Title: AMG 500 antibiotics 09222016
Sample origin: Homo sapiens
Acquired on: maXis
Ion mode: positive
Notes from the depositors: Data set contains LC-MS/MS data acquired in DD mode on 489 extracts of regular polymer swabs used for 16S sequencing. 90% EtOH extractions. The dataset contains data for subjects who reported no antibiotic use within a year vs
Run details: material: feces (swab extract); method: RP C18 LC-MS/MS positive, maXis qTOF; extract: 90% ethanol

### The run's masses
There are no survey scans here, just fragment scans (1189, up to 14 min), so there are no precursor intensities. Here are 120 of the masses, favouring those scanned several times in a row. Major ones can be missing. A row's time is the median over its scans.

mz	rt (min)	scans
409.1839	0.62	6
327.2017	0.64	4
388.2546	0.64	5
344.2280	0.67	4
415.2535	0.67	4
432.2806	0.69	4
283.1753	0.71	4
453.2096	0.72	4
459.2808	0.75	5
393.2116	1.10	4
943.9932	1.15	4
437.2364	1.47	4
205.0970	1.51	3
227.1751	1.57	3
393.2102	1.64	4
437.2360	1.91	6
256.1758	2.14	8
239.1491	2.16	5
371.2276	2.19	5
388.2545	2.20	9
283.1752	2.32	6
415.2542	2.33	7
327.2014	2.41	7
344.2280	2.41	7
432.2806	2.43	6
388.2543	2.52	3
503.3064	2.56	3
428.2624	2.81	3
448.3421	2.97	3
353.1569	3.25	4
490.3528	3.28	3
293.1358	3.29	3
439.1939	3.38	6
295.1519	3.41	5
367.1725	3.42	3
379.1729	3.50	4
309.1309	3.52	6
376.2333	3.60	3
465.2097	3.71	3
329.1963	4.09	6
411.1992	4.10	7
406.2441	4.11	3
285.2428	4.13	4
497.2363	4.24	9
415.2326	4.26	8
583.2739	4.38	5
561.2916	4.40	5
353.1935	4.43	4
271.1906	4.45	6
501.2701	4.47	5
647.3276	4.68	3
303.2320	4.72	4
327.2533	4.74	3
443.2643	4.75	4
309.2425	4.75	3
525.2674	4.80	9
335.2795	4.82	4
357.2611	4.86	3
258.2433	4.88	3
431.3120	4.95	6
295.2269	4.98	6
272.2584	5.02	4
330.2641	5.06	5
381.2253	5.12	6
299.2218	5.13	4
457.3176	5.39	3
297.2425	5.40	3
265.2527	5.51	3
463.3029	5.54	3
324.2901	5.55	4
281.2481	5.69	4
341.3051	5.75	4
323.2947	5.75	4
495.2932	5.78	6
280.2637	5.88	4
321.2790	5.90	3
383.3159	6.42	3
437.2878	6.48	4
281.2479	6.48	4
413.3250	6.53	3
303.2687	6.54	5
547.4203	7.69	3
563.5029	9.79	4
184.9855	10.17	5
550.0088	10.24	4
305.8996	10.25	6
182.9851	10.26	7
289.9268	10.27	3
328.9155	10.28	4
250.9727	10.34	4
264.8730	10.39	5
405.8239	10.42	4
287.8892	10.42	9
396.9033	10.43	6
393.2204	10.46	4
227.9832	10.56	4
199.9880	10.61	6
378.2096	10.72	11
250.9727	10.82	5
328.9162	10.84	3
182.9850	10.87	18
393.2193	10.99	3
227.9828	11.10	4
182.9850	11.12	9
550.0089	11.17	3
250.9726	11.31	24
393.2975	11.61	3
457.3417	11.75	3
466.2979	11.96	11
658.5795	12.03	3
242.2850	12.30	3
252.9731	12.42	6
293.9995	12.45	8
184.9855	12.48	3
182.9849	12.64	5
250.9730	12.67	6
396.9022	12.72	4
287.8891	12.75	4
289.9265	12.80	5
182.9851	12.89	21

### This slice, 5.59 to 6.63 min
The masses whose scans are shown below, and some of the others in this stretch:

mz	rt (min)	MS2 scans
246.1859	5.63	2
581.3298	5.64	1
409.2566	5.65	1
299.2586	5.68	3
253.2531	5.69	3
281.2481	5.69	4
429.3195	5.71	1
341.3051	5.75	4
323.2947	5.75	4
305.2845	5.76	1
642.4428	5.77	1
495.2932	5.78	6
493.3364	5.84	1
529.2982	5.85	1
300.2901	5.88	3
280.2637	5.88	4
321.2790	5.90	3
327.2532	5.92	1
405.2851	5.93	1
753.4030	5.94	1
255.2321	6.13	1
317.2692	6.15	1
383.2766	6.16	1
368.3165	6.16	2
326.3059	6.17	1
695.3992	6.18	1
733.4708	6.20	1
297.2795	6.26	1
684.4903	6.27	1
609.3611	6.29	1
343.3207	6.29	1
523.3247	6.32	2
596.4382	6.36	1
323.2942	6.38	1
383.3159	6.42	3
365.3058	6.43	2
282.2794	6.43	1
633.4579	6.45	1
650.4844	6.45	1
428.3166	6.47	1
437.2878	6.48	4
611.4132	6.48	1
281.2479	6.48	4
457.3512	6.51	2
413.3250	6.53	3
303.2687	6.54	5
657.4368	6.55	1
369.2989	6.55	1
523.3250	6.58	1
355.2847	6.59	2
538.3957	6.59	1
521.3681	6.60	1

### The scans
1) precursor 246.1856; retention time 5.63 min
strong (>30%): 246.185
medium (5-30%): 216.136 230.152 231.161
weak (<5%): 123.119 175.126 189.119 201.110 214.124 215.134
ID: Ion formula probably C16H24NO+. This spectrum alone may not be enough to confirm it.

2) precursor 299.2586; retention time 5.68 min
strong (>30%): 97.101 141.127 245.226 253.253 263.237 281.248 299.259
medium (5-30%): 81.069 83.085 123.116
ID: Likely formula C18H34O3 ([M+H]+, ion C18H35O3+). Estimated probability 0.89. Likely class: Fatty Acyls.
Peaks: 81.069 C6H9+; 83.085 C6H11+; 97.101 C7H13+; 123.116 C9H15+; 141.127 C9H17O+; 245.226 C18H29+ loss of 3 H2O; 299.259 precursor
Ranked candidates for C18H34O3 [M+H]+: 10-Oxooctadecanoic acid, CCCCCCCCC(=O)CCCCCCCCC(=O)O (0.26); FA 18:1+1O, CCCCCCCCC1OC1CCCCCCCC(=O)O (0.05); other (0.69)

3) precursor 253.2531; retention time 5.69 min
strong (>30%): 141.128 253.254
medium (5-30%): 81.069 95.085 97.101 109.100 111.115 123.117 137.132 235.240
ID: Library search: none. Formula: undetermined. By mass alone: 137.132 C10H17+, 123.117 C9H15+, 97.101 C7H13+, 95.085 C7H11+.

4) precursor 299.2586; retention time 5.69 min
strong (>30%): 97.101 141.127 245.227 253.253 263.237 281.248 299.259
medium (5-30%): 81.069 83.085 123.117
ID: Likely formula C18H34O3 ([M+H]+, ion C18H35O3+). Estimated probability 0.89.
Peaks: 81.069 C6H9+; 83.085 C6H11+; 97.101 C7H13+; 123.117 C9H15+; 141.127 C9H17O+; 299.259 precursor
Ranked candidates for C18H34O3 [M+H]+: 10-Oxooctadecanoic acid, CCCCCCCCC(=O)CCCCCCCCC(=O)O (0.26); FA 18:1+1O, CCCCCCCCC1OC1CCCCCCCC(=O)O (0.05); other (0.69)

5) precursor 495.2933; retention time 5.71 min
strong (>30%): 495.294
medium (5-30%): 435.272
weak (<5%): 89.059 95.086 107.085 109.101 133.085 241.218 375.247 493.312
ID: Ion formula probably C25H44NaO8+. Estimated probability 0.83.
Peaks: 89.059 C4H9O2+; 95.086 C7H11+; 107.085 C8H11+; 109.101 C8H13+; 133.085 C6H13O3+; 435.272 C25H39O6+; 495.294 precursor

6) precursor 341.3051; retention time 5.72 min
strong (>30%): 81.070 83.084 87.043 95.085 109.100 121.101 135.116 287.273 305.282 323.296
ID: Likely formula C21H40O3 ([M+H]+, ion C21H41O3+). Estimated probability 0.98.
Peaks: 81.070 C6H9+; 83.084 C6H11+; 87.043 C4H7O2+; 95.085 C7H11+; 109.100 C8H13+; 121.101 C9H13+; 135.116 C10H15+; 305.282 C21H37O+ loss of 2 H2O
Ranked candidates for C21H40O3 [M+H]+: henicosa-12,15-diene-1,2,4-triol, CCCCCC=CCC=CCCCCCCCC(O)CC(O)CO (0.27); henicosa-12,15-diene-1,2,3-triol, CCCCCC=CCC=CCCCCCCCCC(O)C(O)CO (0.05); other (0.68)

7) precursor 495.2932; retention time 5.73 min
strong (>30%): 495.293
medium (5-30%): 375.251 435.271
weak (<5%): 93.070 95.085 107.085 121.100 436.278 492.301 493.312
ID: Ion formula probably C25H44NaO8+. Estimated probability 0.85.
Peaks: 93.070 C7H9+; 95.085 C7H11+; 107.085 C8H11+; 121.100 C9H13+; 375.251 C23H35O4+; 435.271 C23H40NaO6+ loss of C2H4O2; 495.293 precursor

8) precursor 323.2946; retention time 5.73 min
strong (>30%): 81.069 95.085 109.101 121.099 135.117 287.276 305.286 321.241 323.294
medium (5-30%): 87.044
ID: Elutes with scan 6, and together they fit one molecule, C21H40O3, as [M+H]+ there and [M+H-H2O]+ here. That would make the ion C21H39O2+.
Peaks: 81.069 C6H9+; 87.044 C4H7O2+; 95.085 C7H11+; 109.101 C8H13+; 135.117 C10H15+; 323.294 precursor

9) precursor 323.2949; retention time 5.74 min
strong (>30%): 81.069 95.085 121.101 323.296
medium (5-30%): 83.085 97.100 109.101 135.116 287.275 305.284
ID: Elutes with scan 6, and together they fit one molecule, C21H40O3, as [M+H]+ there and [M+H-H2O]+ here. Without that clue: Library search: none. Formula: undetermined. Mass differences fit H2O to 305.284. By mass alone: 135.116 C10H15+, 109.101 C8H13+, 97.100 C7H13+, 95.085 C7H11+, 83.085 C6H11+.

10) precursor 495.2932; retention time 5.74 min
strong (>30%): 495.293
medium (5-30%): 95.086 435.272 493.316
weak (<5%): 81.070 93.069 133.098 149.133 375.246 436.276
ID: Ion formula probably C25H44NaO8+.

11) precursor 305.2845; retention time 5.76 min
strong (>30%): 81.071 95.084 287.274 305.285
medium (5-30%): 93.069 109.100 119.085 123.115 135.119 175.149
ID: Elutes with scan 6, and the two masses fit one molecule, C21H40O3, as [M+H]+ there and [M+H-2H2O]+ here. From this scan alone: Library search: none. Formula: undetermined. Mass differences fit H2O to 287.274. By mass alone: 109.100 C8H13+, 93.069 C7H9+.

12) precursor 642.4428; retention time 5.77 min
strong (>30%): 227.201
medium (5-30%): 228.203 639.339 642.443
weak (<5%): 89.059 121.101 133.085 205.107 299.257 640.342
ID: Tentatively CCCCCCCCCCCC(=O)OCCOCCOCCOCCOCCOCCOCCOCCOCCC(=O)O or a related isomer (C31H60O12, [M+NH4]+). Estimated probability 0.51.
Peaks: 227.201 C14H27O2+; 642.443 precursor
Ranked candidates for C31H60O12 [M+NH4]+: CCCCCCCCCCCC(=O)OCCOCCOCCOCCOCCOCCOCCOCCOCCC(=O)O (0.29); CCCCCCCCCCCC(=O)OCCOCCOCCOCCOCCOCCOCCOCCOCC(=O)OC (0.18); other (0.53)

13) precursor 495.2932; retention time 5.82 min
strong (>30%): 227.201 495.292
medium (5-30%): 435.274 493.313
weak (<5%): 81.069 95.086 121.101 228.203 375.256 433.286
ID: Ion formula probably C25H44NaO8+. This scan alone may not settle the call.

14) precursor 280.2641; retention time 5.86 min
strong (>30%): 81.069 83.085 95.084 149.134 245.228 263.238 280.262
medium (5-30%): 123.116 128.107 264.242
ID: Ion formula probably C18H34NO+.

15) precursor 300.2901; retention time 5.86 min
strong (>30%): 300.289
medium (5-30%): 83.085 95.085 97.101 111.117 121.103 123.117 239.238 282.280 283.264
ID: The ion is C18H38NO2+.

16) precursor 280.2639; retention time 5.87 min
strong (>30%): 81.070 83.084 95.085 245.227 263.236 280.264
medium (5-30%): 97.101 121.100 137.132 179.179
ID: A weak lead: FA 18:2 amide, C18H33NO, [M+H]+. Estimated probability 0.58.
Peaks: 81.070 C6H9+; 95.085 C7H11+; 97.101 C7H13+; 121.100 C9H13+; 137.132 C10H17+; 179.179 C13H23+; 263.236 C18H31O+ loss of NH3; 280.264 precursor

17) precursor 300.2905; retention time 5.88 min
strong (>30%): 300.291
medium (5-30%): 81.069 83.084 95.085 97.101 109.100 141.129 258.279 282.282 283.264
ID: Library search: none. Formula: undetermined. Mass differences fit C2H2O to 258.279. By mass alone: 97.101 C7H13+, 81.069 C6H9+.

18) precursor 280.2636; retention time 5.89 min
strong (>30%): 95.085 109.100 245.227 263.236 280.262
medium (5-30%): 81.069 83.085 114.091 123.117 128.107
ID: Likely formula C18H33NO ([M+H]+, ion C18H34NO+). Estimated probability 0.83.
Peaks: 81.069 C6H9+; 83.085 C6H11+; 95.085 C7H11+; 109.100 C8H13+; 114.091 C6H12NO+; 123.117 C9H15+; 128.107 C7H14NO+; 263.236 C18H31O+ loss of NH3; 280.262 precursor

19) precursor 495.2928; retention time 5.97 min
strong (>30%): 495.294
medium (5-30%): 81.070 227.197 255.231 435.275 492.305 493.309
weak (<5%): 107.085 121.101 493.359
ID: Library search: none. Formula: undetermined. By mass alone: 121.101 C9H13+, 107.085 C8H11+, 81.070 C6H9+.

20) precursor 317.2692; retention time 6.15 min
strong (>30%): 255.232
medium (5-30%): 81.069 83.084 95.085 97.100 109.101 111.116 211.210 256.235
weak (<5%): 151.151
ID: Ion formula probably C18H37O4+. Another ion of the same compound would help confirm this.

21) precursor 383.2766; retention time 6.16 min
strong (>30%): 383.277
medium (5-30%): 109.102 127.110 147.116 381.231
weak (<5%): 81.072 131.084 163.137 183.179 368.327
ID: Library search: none. Formula: undetermined. By mass alone: 147.116 C11H15+.

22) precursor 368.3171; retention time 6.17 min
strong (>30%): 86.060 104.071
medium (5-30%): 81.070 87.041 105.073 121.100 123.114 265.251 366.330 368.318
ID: Likely formula C22H41NO3 ([M+H]+, ion C22H42NO3+). Estimated probability 0.83.
Peaks: 81.070 C6H9+; 86.060 C4H8NO+; 104.071 C4H10NO2+; 121.100 C9H13+; 265.251 C18H33O+; 368.318 precursor

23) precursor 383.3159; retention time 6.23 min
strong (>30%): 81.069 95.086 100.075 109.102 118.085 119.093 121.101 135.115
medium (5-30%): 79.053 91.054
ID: The ion is C23H43O4+.

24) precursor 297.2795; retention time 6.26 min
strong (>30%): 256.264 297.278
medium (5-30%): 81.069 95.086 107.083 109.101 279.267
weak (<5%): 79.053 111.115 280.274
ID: Ion formula probably C19H37O2+.

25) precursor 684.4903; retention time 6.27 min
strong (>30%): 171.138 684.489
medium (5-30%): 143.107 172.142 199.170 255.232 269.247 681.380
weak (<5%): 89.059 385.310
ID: Tentatively CCCCCCCC(=O)OCCOCCOCCOCCOCCOCCOCCOCCOCCOC(=O)CCCCCCC or a related isomer (C34H66O12, [M+NH4]+). Estimated probability 0.52.
Peaks: 89.059 C4H9O2+; 143.107 C8H15O2+; 171.138 C10H19O2+; 269.247 C17H33O2+; 684.489 precursor
Ranked candidates for C34H66O12 [M+NH4]+: CCCCCCCC(=O)OCCOCCOCCOCCOCCOCCOCCOCCOCCOC(=O)CCCCCCC (0.43); CCCCCCCCCC(=O)OCCOCCOCCOCCOCCOCCOCCOCCOCCOC(=O)CCCCC (0.36); CCCCCCCC(=O)OCCOCCOCCOCCOCCOCCOCCOCCOCCOC(=O)C(CC)CCCC (0.03); other (0.18)

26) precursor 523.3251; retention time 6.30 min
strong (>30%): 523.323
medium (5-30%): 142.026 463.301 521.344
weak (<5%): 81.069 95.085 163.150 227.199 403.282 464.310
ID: Ion formula probably C27H48NaO8+. This scan alone may not settle the call. Estimated probability 0.80.
Peaks: 81.069 C6H9+; 95.085 C7H11+; 142.026 C6H6O4+•; 227.199 C14H27O2+; 403.282 C25H39O4+; 463.301 C25H44NaO6+ loss of C2H4O2; 523.323 precursor
Ranked candidates for C27H48O8 [M+Na]+: 2,3-diacetyloxypropyl 12-acetyloxyoctadecanoate, CCCCCCC(CCCCCCCCCCC(=O)OCC(COC(C)=O)OC(C)=O)OC(C)=O (0.31); CCCCCCCC(CCCCCCCCCC(=O)OCC(COC(C)=O)OC(C)=O)OC(C)=O (0.05); other (0.64)

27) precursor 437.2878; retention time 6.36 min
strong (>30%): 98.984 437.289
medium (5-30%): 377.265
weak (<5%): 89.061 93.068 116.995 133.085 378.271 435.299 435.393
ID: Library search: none. Tentative formulas, best first: C23H42NaO6+ 0.09. Mass differences fit C2H4O2 to 377.265.

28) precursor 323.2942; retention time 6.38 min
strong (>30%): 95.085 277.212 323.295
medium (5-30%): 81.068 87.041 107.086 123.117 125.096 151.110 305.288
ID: Ion formula probably C21H39O2+.

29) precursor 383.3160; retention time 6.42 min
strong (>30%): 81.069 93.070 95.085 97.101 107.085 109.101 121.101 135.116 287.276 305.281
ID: Likely formula C23H42O4 ([M+H]+, ion C23H43O4+). Estimated probability 0.93.
Peaks: 93.070 C7H9+; 95.085 C7H11+; 97.101 C7H13+; 107.085 C8H11+; 109.101 C8H13+; 121.101 C9H13+; 135.116 C10H15+
Ranked candidates for C23H42O4 [M+H]+: 2,4-dihydroxyhenicosa-12,15-dienyl acetate, CCCCCC=CCC=CCCCCCCCC(O)CC(O)COC(C)=O (0.37); other (0.63)

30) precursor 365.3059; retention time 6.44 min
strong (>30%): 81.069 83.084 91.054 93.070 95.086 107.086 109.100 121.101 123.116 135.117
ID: Elutes with scan 29, and together they fit one molecule, C23H42O4, as [M+H]+ there and [M+H-H2O]+ here. That would make the ion C23H41O3+.
Peaks: 81.069 C6H9+; 83.084 C6H11+; 91.054 C7H7+; 93.070 C7H9+; 95.086 C7H11+; 107.086 C8H11+; 121.101 C9H13+; 123.116 C9H15+; 135.117 C10H15+

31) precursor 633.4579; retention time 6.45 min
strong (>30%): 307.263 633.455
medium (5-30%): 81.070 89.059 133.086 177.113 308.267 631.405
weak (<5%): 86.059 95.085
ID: Ion formula probably C32H66NaO10+. Another ion of the same compound would help confirm this. Estimated probability 0.66.
Peaks: 81.070 C6H9+; 89.059 C4H9O2+; 95.085 C7H11+; 133.086 C6H13O3+; 307.263 C20H35O2+; 633.455 precursor

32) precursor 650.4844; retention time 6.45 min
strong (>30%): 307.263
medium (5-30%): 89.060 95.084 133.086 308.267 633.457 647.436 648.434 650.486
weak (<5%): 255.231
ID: Likely formula C34H64O10 ([M+NH4]+, ion C34H68NO10+).

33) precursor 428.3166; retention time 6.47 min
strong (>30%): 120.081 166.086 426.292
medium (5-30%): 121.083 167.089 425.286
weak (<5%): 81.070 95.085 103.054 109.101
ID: Likely formula C27H41NO3 ([M+H]+, ion C27H42NO3+). Estimated probability 0.96. Likely class: Carboxylic acids and derivatives.
Peaks: 95.085 C7H11+; 120.081 C8H10N+; 166.086 C9H12NO2+

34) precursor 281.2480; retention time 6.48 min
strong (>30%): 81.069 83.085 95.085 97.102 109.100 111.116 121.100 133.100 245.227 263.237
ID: The ion is C18H33O2+. This scan alone may not settle the call.

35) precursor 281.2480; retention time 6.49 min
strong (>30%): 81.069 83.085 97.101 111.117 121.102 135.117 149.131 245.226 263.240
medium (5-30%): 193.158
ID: A weak lead: FA 18:2, C18H32O2, [M+H]+. Estimated probability 0.54.
Peaks: 81.069 C6H9+; 83.085 C6H11+; 97.101 C7H13+; 111.117 C8H15+; 121.102 C9H13+; 135.117 C10H15+; 149.131 C11H17+; 193.158 C13H21O+ loss of C5H12O; 245.226 C18H29+ loss of 2 H2O

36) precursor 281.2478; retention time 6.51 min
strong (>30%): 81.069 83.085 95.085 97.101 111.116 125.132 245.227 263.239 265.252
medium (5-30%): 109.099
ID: Likely formula C18H32O2 ([M+H]+, ion C18H33O2+). Estimated probability 0.80. Likely class: Fatty Acyls.
Peaks: 83.085 C6H11+; 95.085 C7H11+; 97.101 C7H13+; 111.116 C8H15+; 125.132 C9H17+

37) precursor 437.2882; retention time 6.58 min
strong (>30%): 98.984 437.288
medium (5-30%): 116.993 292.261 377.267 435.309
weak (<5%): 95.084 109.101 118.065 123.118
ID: Ion formula probably C23H42NaO6+. This scan alone may not settle the call. Estimated probability 0.73.
Peaks: 109.101 C8H13+; 377.267 C23H37O4+; 437.288 precursor

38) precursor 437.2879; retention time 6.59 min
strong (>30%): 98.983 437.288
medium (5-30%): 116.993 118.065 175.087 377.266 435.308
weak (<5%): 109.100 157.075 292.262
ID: Ion formula probably C23H42NaO6+. This scan alone may not settle the call. Estimated probability 0.75.
Peaks: 109.100 C8H13+; 377.266 C21H38NaO4+ loss of C2H4O2; 437.288 precursor

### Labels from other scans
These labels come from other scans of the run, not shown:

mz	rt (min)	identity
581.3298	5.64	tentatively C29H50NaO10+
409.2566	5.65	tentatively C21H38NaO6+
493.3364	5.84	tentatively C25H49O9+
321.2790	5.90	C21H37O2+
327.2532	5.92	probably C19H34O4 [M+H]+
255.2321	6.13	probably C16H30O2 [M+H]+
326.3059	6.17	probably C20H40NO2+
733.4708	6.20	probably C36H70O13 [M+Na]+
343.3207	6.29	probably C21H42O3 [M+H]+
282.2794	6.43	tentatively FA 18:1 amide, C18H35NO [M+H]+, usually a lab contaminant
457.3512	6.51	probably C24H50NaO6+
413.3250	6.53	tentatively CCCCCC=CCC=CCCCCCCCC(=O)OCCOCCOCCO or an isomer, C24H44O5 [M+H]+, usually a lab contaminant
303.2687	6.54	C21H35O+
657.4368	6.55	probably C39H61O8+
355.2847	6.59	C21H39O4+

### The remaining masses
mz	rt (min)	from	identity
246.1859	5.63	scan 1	tentatively C16H24NO+
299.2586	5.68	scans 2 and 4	probably C18H34O3 [M+H]+
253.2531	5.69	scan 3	unknown
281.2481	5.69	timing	probably [M+H-H2O]+ of the molecule that gives 299.2586 (C18H34O3)
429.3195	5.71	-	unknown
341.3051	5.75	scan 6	probably C21H40O3 [M+H]+
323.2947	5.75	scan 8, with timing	probably [M+H-H2O]+ of the molecule that gives 341.3051 (C21H40O3)
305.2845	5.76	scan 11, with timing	probably [M+H-2H2O]+ of the molecule that gives 341.3051 (C21H40O3)
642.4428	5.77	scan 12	tentatively CCCCCCCCCCCC(=O)OCCOCCOCCOCCOCCOCCOCCOCCOCCC(=O)O or an isomer, C31H60O12 [M+NH4]+, usually a lab contaminant
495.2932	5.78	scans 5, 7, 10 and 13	tentatively C25H44NaO8+
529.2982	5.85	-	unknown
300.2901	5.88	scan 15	probably C18H38NO2+
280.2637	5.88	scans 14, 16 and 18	tentatively FA 18:2 amide, C18H33NO [M+H]+
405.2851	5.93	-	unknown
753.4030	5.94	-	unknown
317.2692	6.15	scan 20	tentatively C18H37O4+
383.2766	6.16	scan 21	unknown
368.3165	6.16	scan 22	probably C22H41NO3 [M+H]+
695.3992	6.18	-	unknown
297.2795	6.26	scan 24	tentatively C19H37O2+
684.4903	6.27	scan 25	tentatively CCCCCCCC(=O)OCCOCCOCCOCCOCCOCCOCCOCCOCCOC(=O)CCCCCCC or an isomer, C34H66O12 [M+NH4]+, usually a lab contaminant
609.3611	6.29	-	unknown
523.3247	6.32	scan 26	tentatively C27H48NaO8+
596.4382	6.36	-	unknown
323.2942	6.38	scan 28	tentatively C21H39O2+
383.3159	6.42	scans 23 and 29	probably C23H42O4 [M+H]+
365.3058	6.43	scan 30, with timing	probably [M+H-H2O]+ of the molecule that gives 383.3159 (C23H42O4)
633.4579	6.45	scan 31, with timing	tentatively C32H66NaO10+, though it may just be [M+H]+ of the molecule that gives 650.4844 (C34H64O10)
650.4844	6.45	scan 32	probably C34H64O10 [M+NH4]+
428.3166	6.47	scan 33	probably C27H41NO3 [M+H]+
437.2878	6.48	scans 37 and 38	tentatively C23H42NaO6+
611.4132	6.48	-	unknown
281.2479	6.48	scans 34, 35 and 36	tentatively FA 18:2, C18H32O2 [M+H]+
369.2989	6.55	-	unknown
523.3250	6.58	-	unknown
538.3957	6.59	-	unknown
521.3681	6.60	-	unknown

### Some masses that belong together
- At 5.68 min, 2 masses probably come from one molecule, C18H34O3: 299.2586 [M+H]+ and 281.2481 [M+H-H2O]+.
- At 5.75 min, 3 masses probably come from one molecule, C21H40O3: 341.3051 [M+H]+, 323.2947 [M+H-H2O]+ and 305.2845 [M+H-2H2O]+.
- At 6.42 min, 2 masses probably come from one molecule, C23H42O4: 383.3159 [M+H]+ and 365.3058 [M+H-H2O]+.